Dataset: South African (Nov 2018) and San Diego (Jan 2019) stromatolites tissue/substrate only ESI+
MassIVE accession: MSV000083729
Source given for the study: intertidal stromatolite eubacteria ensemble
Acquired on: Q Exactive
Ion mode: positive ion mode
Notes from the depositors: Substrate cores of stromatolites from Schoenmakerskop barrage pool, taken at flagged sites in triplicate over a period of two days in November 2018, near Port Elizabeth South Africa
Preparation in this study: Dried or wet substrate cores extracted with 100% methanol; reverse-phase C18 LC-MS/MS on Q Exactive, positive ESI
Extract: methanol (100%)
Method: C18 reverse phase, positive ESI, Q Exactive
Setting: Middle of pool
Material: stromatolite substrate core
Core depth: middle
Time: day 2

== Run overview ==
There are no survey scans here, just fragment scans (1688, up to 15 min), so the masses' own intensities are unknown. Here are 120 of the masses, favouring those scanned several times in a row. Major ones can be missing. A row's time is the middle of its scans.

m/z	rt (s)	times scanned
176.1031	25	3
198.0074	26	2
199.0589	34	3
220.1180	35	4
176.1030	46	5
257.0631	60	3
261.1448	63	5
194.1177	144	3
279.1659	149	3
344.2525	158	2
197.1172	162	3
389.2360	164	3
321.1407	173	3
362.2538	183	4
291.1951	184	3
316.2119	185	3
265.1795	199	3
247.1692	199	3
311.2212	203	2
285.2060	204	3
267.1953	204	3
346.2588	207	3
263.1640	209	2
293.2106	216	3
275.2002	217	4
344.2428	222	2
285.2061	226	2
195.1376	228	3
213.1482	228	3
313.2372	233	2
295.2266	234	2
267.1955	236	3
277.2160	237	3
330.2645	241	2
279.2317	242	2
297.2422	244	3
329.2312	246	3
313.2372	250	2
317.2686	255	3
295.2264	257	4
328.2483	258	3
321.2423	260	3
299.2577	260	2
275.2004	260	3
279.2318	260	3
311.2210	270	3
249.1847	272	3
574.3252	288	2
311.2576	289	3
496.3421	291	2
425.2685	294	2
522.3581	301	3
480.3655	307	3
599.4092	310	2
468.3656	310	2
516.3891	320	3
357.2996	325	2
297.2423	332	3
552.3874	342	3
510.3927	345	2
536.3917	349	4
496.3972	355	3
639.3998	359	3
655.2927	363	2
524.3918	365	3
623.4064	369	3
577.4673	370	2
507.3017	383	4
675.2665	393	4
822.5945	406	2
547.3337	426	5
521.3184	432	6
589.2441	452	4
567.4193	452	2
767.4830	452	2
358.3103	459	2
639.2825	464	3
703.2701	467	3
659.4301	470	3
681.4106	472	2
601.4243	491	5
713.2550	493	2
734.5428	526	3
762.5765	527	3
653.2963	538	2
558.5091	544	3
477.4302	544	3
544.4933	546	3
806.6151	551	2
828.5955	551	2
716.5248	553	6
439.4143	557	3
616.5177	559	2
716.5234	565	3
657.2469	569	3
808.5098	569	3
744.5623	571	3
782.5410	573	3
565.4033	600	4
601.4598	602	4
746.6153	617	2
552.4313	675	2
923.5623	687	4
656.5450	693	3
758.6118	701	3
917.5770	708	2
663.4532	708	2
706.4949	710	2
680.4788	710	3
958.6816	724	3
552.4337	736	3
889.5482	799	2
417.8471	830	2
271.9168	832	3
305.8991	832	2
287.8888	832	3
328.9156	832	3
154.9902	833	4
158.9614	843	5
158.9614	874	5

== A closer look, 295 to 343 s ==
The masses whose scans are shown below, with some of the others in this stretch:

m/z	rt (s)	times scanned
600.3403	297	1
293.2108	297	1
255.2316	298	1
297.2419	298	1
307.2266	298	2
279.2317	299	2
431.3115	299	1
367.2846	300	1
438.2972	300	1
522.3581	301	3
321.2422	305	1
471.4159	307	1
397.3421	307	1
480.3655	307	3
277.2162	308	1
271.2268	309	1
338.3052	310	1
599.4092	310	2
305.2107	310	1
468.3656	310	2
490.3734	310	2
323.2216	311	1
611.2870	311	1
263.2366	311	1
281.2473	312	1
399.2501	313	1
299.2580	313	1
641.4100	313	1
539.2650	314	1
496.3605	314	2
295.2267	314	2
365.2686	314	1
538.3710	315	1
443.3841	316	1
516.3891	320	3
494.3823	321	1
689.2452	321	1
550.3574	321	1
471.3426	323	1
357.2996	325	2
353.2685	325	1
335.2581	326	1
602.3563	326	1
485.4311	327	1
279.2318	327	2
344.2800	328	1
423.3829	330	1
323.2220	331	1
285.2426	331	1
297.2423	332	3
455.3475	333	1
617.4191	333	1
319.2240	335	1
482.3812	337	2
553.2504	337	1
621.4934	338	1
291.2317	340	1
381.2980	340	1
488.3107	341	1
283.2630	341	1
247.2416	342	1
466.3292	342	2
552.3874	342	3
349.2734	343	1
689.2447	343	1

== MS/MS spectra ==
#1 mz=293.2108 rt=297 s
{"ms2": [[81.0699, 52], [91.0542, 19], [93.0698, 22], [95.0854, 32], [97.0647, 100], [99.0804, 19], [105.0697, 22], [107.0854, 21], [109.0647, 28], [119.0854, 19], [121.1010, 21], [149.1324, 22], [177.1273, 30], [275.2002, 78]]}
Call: The ion is C18H29O3+.
Peaks: 81.0699 C6H9+; 91.0542 C7H7+; 93.0698 C7H9+; 95.0854 C7H11+; 97.0647 C6H9O+; 99.0804 C6H11O+; 105.0697 C8H9+; 107.0854 C8H11+; 109.0647 C7H9O+; 119.0854 C9H11+; 149.1324 C11H17+; 177.1273 C12H17O+; 275.2002 C18H27O2+ (H2O lost)

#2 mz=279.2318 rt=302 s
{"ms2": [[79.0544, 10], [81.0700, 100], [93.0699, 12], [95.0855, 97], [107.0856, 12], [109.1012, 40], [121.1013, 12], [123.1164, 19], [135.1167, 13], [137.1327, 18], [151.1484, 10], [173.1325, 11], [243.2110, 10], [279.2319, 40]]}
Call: C18H30O2, seen as [M+H]+: FA 18:3. The chain is known only by its carbons and double bonds. Class: fatty acid.
Peaks: 79.0544 C6H7+; 81.0700 C6H9+; 93.0699 C7H9+; 95.0855 C7H11+; 107.0856 C8H11+; 109.1012 C8H13+; 123.1164 C9H15+; 135.1167 C10H15+; 137.1327 C10H17+; 151.1484 C11H19+; 243.2110 C18H27+ (2 H2O lost); 279.2319 precursor

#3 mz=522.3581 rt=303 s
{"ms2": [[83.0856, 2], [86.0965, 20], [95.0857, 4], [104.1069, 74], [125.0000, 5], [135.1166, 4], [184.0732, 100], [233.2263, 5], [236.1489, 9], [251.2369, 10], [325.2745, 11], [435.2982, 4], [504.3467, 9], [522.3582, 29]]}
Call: The ion is C26H53NO7P+. Class: Glycerophospholipids.
Peaks: 86.0965 C5H12N+; 104.1069 C5H14NO+; 125.0000 C2H6O4P+; 135.1166 C10H15+; 184.0732 C5H15NO4P+; 233.2263 C17H29+; 251.2369 C17H31O+; 325.2745 C20H37O3+; 504.3467 C26H51NO6P+ (H2O lost); 522.3582 precursor

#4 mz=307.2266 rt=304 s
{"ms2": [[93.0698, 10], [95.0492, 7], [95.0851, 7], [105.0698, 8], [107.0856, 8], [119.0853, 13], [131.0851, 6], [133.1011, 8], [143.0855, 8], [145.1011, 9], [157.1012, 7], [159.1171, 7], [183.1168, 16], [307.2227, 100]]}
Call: Level 4: C19H30O3 | [M+H]+.
Peaks: 93.0698 C7H9+; 95.0492 C6H7O+; 95.0851 C7H11+; 105.0698 C8H9+; 107.0856 C8H11+; 119.0853 C9H11+; 131.0851 C10H11+; 133.1011 C10H13+; 143.0855 C11H11+; 145.1011 C11H13+; 157.1012 C12H13+; 159.1171 C12H15+

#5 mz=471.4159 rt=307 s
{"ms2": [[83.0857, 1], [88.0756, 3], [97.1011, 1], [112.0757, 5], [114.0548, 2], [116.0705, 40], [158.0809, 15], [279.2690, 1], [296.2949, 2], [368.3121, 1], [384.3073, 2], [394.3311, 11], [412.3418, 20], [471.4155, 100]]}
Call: Losses from the precursor: C3H9N to 412.3418. Candidate ion formulas, none certain: C27H55N2O4+, score 0.58. If right, neutral C27H54N2O4, [M+H]+. Under C27H55N2O4+: assigned product ions: 412.3418 C24H46NO4+, 394.3311 C24H44NO3+, 296.2949 C19H38NO+, 158.0809 C7H12NO3+, 116.0705 C5H10NO2+, 114.0548 C5H8NO2+, 112.0757 C6H10NO+, 88.0756 C4H10NO+.

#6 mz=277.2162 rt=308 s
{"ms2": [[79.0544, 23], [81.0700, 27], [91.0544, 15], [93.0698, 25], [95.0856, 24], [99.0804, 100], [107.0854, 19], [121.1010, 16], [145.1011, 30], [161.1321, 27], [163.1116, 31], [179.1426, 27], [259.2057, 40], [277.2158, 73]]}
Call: The ion is C18H29O2+. Class: Fatty Acyls.
Peaks: 79.0544 C6H7+; 81.0700 C6H9+; 91.0544 C7H7+; 93.0698 C7H9+; 95.0856 C7H11+; 99.0804 C6H11O+; 107.0854 C8H11+; 145.1011 C11H13+; 161.1321 C12H17+; 163.1116 C11H15O+; 179.1426 C12H19O+ (C6H10O lost); 259.2057 C18H27O+ (H2O lost); 277.2158 precursor

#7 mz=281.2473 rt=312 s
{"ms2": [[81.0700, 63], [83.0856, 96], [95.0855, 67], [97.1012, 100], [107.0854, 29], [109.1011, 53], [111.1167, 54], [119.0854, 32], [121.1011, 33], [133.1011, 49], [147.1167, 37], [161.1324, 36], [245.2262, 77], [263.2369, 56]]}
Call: The ion is C18H33O2+. Class: Fatty Acyls.
Peaks: 81.0700 C6H9+; 83.0856 C6H11+; 95.0855 C7H11+; 97.1012 C7H13+; 107.0854 C8H11+; 109.1011 C8H13+; 111.1167 C8H15+; 119.0854 C9H11+; 133.1011 C10H13+; 147.1167 C11H15+; 245.2262 C18H29+ (2 H2O lost); 263.2369 C18H31O+ (H2O lost)

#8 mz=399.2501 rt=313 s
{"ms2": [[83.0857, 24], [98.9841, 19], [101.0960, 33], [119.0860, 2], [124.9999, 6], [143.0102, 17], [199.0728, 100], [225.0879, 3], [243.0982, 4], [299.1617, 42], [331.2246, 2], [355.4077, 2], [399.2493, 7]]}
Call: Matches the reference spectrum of Tri(butoxyethyl)phosphate. Formula C18H39O7P, ion [M+H]+, structure CCCCOCCOP(=O)(OCCOCCCC)OCCOCCCC.
Peaks: 83.0857 C6H11+; 98.9841 H4O4P+; 101.0960 C6H13O+ from *CCOCCCC; 124.9999 C2H6O4P+; 143.0102 C2H8O5P+; 199.0728 C6H16O5P+; 225.0879 C8H18O5P+; 243.0982 C8H20O6P+; 299.1617 C12H28O6P+ from *OP(=O)(OCCOCCCC)OCCOCCCC; 399.2493 precursor

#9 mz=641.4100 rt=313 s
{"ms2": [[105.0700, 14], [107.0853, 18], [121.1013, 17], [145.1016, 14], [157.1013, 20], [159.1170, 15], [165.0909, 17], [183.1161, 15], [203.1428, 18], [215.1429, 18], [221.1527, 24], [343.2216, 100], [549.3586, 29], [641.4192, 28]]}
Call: Small ions: 159.1170 C12H15+, 157.1013 C12H13+, 145.1016 C11H13+, 107.0853 C8H11+, 105.0700 C8H9+.

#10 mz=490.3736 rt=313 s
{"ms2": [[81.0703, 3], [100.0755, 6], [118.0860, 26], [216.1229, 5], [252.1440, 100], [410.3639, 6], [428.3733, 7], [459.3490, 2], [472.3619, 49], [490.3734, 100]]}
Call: Tentative composition C26H52NO7+.
Peaks: 100.0755 C5H10NO+; 118.0860 C5H12NO2+; 216.1229 C10H18NO4+; 252.1440 C10H22NO6+; 410.3639 C25H48NO3+ (CH4O4 lost); 428.3733 C25H50NO4+ (CH2O3 lost); 472.3619 C26H50NO6+ (H2O lost); 490.3734 precursor

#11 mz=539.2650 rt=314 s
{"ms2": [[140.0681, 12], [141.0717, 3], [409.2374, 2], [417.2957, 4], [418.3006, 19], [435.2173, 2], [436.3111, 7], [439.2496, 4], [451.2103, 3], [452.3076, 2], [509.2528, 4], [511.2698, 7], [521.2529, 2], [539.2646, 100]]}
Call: Losses from the precursor: H2O to 521.2529, CO to 511.2698, CH2O to 509.2528.

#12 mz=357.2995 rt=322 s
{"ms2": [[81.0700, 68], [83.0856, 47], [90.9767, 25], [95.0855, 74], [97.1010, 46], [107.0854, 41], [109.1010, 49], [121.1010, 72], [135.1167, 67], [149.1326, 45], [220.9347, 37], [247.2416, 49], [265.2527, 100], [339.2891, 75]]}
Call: Lipid MG 18:1 (C21H40O4, [M+H]+), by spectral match. The chain is known only by its carbons and double bonds.
Peaks: 81.0700 C6H9+; 83.0856 C6H11+; 95.0855 C7H11+; 97.1010 C7H13+; 107.0854 C8H11+; 109.1010 C8H13+; 135.1167 C10H15+; 149.1326 C11H17+; 247.2416 C18H31+; 265.2527 C18H33O+ (C3H8O3 lost); 339.2891 C21H39O3+ (H2O lost)

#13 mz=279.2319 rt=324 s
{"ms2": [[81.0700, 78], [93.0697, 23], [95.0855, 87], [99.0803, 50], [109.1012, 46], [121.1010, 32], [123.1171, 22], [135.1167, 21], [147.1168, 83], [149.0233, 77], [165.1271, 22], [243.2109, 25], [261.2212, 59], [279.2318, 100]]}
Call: The ion is C18H31O2+.
Peaks: 81.0700 C6H9+; 93.0697 C7H9+; 95.0855 C7H11+; 99.0803 C6H11O+; 109.1012 C8H13+; 123.1171 C9H15+; 135.1167 C10H15+; 147.1168 C11H15+; 165.1271 C11H17O+; 243.2109 C18H27+ (2 H2O lost); 261.2212 C18H29O+ (H2O lost); 279.2318 precursor

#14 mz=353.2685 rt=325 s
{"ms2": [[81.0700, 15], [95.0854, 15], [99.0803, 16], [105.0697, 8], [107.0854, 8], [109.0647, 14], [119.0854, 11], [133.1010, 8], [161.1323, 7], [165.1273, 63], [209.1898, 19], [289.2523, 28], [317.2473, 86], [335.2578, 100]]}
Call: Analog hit: FA 18:2;O | [M+H]+ | delta +56.0262 | +C3H4O. That gives C21H36O4 ([M+H]+). Treat the relationship as a lead only.
Peaks: 81.0700 C6H9+; 95.0854 C7H11+; 99.0803 C6H11O+; 105.0697 C8H9+; 107.0854 C8H11+; 119.0854 C9H11+; 133.1010 C10H13+; 161.1323 C12H17+; 165.1273 C11H17O+; 289.2523 C20H33O+ (CH2O2 + H2O lost); 317.2473 C21H33O2+ (2 H2O lost); 335.2578 C21H35O3+ (H2O lost)

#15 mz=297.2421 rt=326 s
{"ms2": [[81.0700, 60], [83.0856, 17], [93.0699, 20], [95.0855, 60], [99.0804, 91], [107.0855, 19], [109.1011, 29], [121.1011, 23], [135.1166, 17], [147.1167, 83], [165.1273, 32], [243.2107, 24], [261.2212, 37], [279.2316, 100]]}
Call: The ion is C18H33O3+.
Peaks: 81.0700 C6H9+; 83.0856 C6H11+; 93.0699 C7H9+; 95.0855 C7H11+; 99.0804 C6H11O+; 107.0855 C8H11+; 109.1011 C8H13+; 135.1166 C10H15+; 147.1167 C11H15+; 165.1273 C11H17O+; 243.2107 C18H27+ (3 H2O lost); 261.2212 C18H29O+ (2 H2O lost); 279.2316 C18H31O2+ (H2O lost)

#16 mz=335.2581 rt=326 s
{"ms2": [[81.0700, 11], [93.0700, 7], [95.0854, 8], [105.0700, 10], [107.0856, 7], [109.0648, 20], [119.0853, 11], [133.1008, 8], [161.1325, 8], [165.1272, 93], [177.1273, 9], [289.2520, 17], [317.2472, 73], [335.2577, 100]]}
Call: Elutes with scan 14, and the two masses fit one molecule, C21H36O4, as [M+H]+ there and [M+H-H2O]+ here. The ion is then C21H35O3+.
Peaks: 81.0700 C6H9+; 93.0700 C7H9+; 95.0854 C7H11+; 105.0700 C8H9+; 107.0856 C8H11+; 109.0648 C7H9O+; 119.0853 C9H11+; 133.1008 C10H13+; 161.1325 C12H17+; 165.1272 C11H17O+; 177.1273 C12H17O+; 289.2520 C20H33O+ (CH2O2 lost); 317.2472 C21H33O2+ (H2O lost); 335.2577 precursor

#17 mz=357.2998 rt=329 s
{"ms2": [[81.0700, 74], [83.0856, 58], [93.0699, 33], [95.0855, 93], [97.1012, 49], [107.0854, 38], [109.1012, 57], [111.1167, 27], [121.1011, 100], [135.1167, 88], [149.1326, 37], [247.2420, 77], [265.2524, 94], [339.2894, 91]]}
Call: MG 18:1, C21H40O4, [M+H]+ (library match). Double-bond position and branching are not determined. Class: monoacylglycerol.
Peaks: 81.0700 C6H9+; 83.0856 C6H11+; 93.0699 C7H9+; 95.0855 C7H11+; 97.1012 C7H13+; 107.0854 C8H11+; 109.1012 C8H13+; 111.1167 C8H15+; 135.1167 C10H15+; 149.1326 C11H17+; 247.2420 C18H31+; 265.2524 C18H33O+ (C3H8O3 lost); 339.2894 C21H39O3+ (H2O lost)

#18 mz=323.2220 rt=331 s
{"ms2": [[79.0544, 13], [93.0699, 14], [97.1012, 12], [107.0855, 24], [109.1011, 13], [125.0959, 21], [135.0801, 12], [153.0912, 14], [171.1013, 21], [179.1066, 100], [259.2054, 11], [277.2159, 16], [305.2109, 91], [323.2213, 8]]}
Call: Ion C19H31O4+, likely [M+H]+ of C19H30O4; structure open. Class: Fatty Acyls.
Peaks: 79.0544 C6H7+; 93.0699 C7H9+; 97.1012 C7H13+; 107.0855 C8H11+; 109.1011 C8H13+; 125.0959 C8H13O+; 135.0801 C9H11O+; 153.0912 C9H13O2+; 171.1013 C9H15O3+; 179.1066 C11H15O2+; 259.2054 C18H27O+ (CH2O2 + H2O lost); 277.2159 C18H29O2+ (CH2O2 lost); 305.2109 C19H29O3+ (H2O lost); 323.2213 precursor

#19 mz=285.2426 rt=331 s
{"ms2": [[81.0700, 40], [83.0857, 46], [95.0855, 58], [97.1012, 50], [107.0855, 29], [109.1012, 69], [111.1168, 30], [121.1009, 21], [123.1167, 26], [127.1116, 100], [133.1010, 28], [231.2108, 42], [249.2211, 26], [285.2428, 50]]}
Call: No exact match. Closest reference: 16-hydroxypalmitic acid, O=C(O)CCCCCCCCCCCCCCCO ([M+H]+ 273.2424), shifted by +12.0000 (+C). So [M+H]+ of C17H32O3. The scaffold is a hypothesis.
Peaks: 81.0700 C6H9+; 83.0857 C6H11+; 95.0855 C7H11+; 97.1012 C7H13+; 107.0855 C8H11+; 109.1012 C8H13+; 111.1168 C8H15+; 123.1167 C9H15+; 133.1010 C10H13+; 231.2108 C17H27+ (3 H2O lost); 249.2211 C17H29O+ (2 H2O lost); 285.2428 precursor

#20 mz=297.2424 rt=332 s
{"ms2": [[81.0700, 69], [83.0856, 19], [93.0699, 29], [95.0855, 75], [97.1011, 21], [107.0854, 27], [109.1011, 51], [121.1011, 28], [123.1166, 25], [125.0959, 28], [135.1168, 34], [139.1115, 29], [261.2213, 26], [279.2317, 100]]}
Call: The ion is C18H33O3+.
Peaks: 81.0700 C6H9+; 83.0856 C6H11+; 93.0699 C7H9+; 95.0855 C7H11+; 97.1011 C7H13+; 107.0854 C8H11+; 109.1011 C8H13+; 123.1166 C9H15+; 125.0959 C8H13O+; 135.1168 C10H15+; 139.1115 C9H15O+; 261.2213 C18H29O+ (2 H2O lost); 279.2317 C18H31O2+ (H2O lost)

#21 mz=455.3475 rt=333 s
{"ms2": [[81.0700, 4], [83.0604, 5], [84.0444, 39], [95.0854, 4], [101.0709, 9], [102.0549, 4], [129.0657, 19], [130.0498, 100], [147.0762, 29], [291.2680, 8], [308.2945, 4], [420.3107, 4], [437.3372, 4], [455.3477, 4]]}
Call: Ion C25H47N2O5+, likely [M+H]+ of C25H46N2O5; structure open. Class: Carboxylic acids and derivatives.
Peaks: 83.0604 C4H7N2+; 84.0444 C4H6NO+; 95.0854 C7H11+; 101.0709 C4H9N2O+; 129.0657 C5H9N2O2+; 130.0498 C5H8NO3+; 147.0762 C5H11N2O3+; 291.2680 C20H35O+; 308.2945 C20H38NO+; 420.3107 C25H42NO4+ (H2O + NH3 lost); 455.3477 precursor

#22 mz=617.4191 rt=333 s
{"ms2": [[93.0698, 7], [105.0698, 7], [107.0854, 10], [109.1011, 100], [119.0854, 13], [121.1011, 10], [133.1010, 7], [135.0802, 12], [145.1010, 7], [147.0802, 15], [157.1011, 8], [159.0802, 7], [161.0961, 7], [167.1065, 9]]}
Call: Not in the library, but it fragments like Fucoxanthin (CC(=O)OC1CC(C)(C)C(=C=CC(C)=CC=CC(C)=CC=CC=C(C)C=CC=C(C)C(=O)CC23OC2(C)CC(O)CC3(C)C)C(C)(O)C1) offset by -42.0106 = -C2H2O. So [M+H]+ of C40H56O5. Suggests an acetyl group removed. The formula is firmer than the structure.
Peaks: 93.0698 C7H9+; 105.0698 C8H9+; 107.0854 C8H11+; 109.1011 C8H13+; 119.0854 C9H11+; 133.1010 C10H13+; 135.0802 C9H11O+; 145.1010 C11H13+; 147.0802 C10H11O+; 157.1011 C12H13+; 159.0802 C11H11O+; 161.0961 C11H13O+

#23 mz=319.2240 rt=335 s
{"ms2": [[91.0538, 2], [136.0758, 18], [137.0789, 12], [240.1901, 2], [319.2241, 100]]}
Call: The ion is C18H32NaO3+. Another ion of the same compound would help confirm this.

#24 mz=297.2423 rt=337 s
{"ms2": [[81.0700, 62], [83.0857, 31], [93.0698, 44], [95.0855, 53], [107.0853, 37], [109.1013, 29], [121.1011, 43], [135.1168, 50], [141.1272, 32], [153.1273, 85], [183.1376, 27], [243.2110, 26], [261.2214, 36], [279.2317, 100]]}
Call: The ion is C18H33O3+.
Peaks: 81.0700 C6H9+; 83.0857 C6H11+; 93.0698 C7H9+; 95.0855 C7H11+; 107.0853 C8H11+; 109.1013 C8H13+; 135.1168 C10H15+; 141.1272 C9H17O+; 153.1273 C10H17O+; 183.1376 C11H19O2+; 243.2110 C18H27+ (3 H2O lost); 261.2214 C18H29O+ (2 H2O lost); 279.2317 C18H31O2+ (H2O lost)

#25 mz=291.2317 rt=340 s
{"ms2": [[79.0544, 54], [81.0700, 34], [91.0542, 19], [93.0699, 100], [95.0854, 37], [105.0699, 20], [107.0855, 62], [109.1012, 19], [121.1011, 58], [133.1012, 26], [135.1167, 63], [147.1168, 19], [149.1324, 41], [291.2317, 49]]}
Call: The ion is C19H31O2+. Class: Fatty Acyls.
Peaks: 79.0544 C6H7+; 81.0700 C6H9+; 91.0542 C7H7+; 93.0699 C7H9+; 95.0854 C7H11+; 105.0699 C8H9+; 107.0855 C8H11+; 109.1012 C8H13+; 133.1012 C10H13+; 135.1167 C10H15+; 147.1168 C11H15+; 149.1324 C11H17+; 291.2317 precursor

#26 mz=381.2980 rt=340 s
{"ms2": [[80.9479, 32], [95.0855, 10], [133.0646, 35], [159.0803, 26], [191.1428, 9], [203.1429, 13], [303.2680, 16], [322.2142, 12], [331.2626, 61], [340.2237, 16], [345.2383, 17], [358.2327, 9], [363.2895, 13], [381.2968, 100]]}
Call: Small ions: 95.0855 C7H11+.

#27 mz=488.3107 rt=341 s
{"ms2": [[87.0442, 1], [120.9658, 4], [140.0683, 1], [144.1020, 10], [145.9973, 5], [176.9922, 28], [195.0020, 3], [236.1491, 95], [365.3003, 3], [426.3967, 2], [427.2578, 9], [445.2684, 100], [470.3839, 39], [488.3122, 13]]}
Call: The ion is C23H48NNaO6P+.
Peaks: 144.1020 C7H14NO2+; 145.9973 C2H6NNaO3P+; 176.9922 C3H7NaO5P+; 427.2578 C21H41NaO5P+ (C2H7NO lost); 445.2684 C21H43NaO6P+ (C2H5N lost); 488.3122 precursor

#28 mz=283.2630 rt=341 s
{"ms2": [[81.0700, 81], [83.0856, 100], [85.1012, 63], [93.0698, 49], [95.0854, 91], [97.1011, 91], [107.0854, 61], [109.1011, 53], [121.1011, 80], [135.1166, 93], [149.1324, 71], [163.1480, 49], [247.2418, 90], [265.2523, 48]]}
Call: The ion is C18H35O2+.
Peaks: 81.0700 C6H9+; 83.0856 C6H11+; 85.1012 C6H13+; 93.0698 C7H9+; 95.0854 C7H11+; 97.1011 C7H13+; 107.0854 C8H11+; 109.1011 C8H13+; 135.1166 C10H15+; 149.1324 C11H17+; 247.2418 C18H31+ (2 H2O lost); 265.2523 C18H33O+ (H2O lost)

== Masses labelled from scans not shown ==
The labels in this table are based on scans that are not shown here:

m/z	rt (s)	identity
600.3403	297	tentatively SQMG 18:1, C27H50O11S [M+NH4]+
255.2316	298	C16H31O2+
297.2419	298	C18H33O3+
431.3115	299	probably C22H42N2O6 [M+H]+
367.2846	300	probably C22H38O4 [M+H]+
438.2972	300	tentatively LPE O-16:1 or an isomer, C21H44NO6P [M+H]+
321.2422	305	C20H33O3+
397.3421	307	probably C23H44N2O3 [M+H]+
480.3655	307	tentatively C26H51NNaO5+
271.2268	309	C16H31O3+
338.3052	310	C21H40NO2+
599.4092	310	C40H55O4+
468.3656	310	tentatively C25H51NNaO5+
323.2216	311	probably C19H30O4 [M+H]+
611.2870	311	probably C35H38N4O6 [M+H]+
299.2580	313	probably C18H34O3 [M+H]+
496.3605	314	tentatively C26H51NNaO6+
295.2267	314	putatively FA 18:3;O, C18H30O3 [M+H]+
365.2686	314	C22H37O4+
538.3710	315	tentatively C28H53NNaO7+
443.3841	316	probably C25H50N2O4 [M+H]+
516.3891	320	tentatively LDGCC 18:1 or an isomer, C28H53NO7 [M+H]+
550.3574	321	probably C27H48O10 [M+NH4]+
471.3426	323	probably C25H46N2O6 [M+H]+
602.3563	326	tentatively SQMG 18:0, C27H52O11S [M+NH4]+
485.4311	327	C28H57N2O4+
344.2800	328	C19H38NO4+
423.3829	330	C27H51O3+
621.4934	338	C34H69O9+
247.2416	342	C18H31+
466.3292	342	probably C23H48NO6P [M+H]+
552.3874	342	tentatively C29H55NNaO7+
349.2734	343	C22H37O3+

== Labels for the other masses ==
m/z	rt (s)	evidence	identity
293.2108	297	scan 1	C18H29O3+
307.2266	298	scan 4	probably C19H30O3 [M+H]+
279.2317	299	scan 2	putatively FA 18:3, C18H30O2 [M+H]+
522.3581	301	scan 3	C26H53NO7P+
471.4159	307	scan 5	unknown
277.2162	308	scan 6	C18H29O2+
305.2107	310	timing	probably [M+H-H2O]+ of the molecule that gives 323.2216 (C19H30O4)
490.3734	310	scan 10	tentatively C26H52NO7+
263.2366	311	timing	probably [M+H-2H2O]+ of the molecule that gives 299.2580 (C18H34O3)
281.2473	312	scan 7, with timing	probably [M+H-H2O]+ of the molecule that gives 299.2580 (C18H34O3)
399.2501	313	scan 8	putatively Tri(butoxyethyl)phosphate, C18H39O7P [M+H]+, usually a lab contaminant
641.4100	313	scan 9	unknown
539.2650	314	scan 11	unknown
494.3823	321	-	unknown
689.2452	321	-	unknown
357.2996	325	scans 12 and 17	putatively MG 18:1, C21H40O4 [M+H]+
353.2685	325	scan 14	probably C21H36O4 [M+H]+
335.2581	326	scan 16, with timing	probably [M+H-H2O]+ of the molecule that gives 353.2685 (C21H36O4)
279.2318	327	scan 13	C18H31O2+
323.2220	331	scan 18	probably C19H30O4 [M+H]+
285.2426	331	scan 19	probably C17H32O3 [M+H]+
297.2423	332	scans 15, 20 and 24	C18H33O3+
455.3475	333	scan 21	probably C25H46N2O5 [M+H]+
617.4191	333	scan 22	probably C40H56O5 [M+H]+
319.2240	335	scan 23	probably C18H32NaO3+
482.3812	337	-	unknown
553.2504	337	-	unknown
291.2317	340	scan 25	C19H31O2+
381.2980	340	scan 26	unknown
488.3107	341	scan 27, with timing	probably [M+Na]+ of the molecule that gives 466.3292 (C23H48NO6P)
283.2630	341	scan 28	C18H35O2+
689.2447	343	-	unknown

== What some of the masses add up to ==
- At 311 s, 2 masses probably come from one molecule, C19H30O4: 323.2216 [M+H]+ and 305.2107 [M+H-H2O]+.
- At 313 s, 3 masses probably come from one molecule, C18H34O3: 299.2580 [M+H]+, 281.2473 [M+H-H2O]+ and 263.2366 [M+H-2H2O]+.
- At 325 s, 2 masses probably come from one molecule, C21H36O4: 353.2685 [M+H]+ and 335.2581 [M+H-H2O]+.
- At 342 s, 2 masses probably come from one molecule, C23H48NO6P: 466.3292 [M+H]+ and 488.3107 [M+Na]+.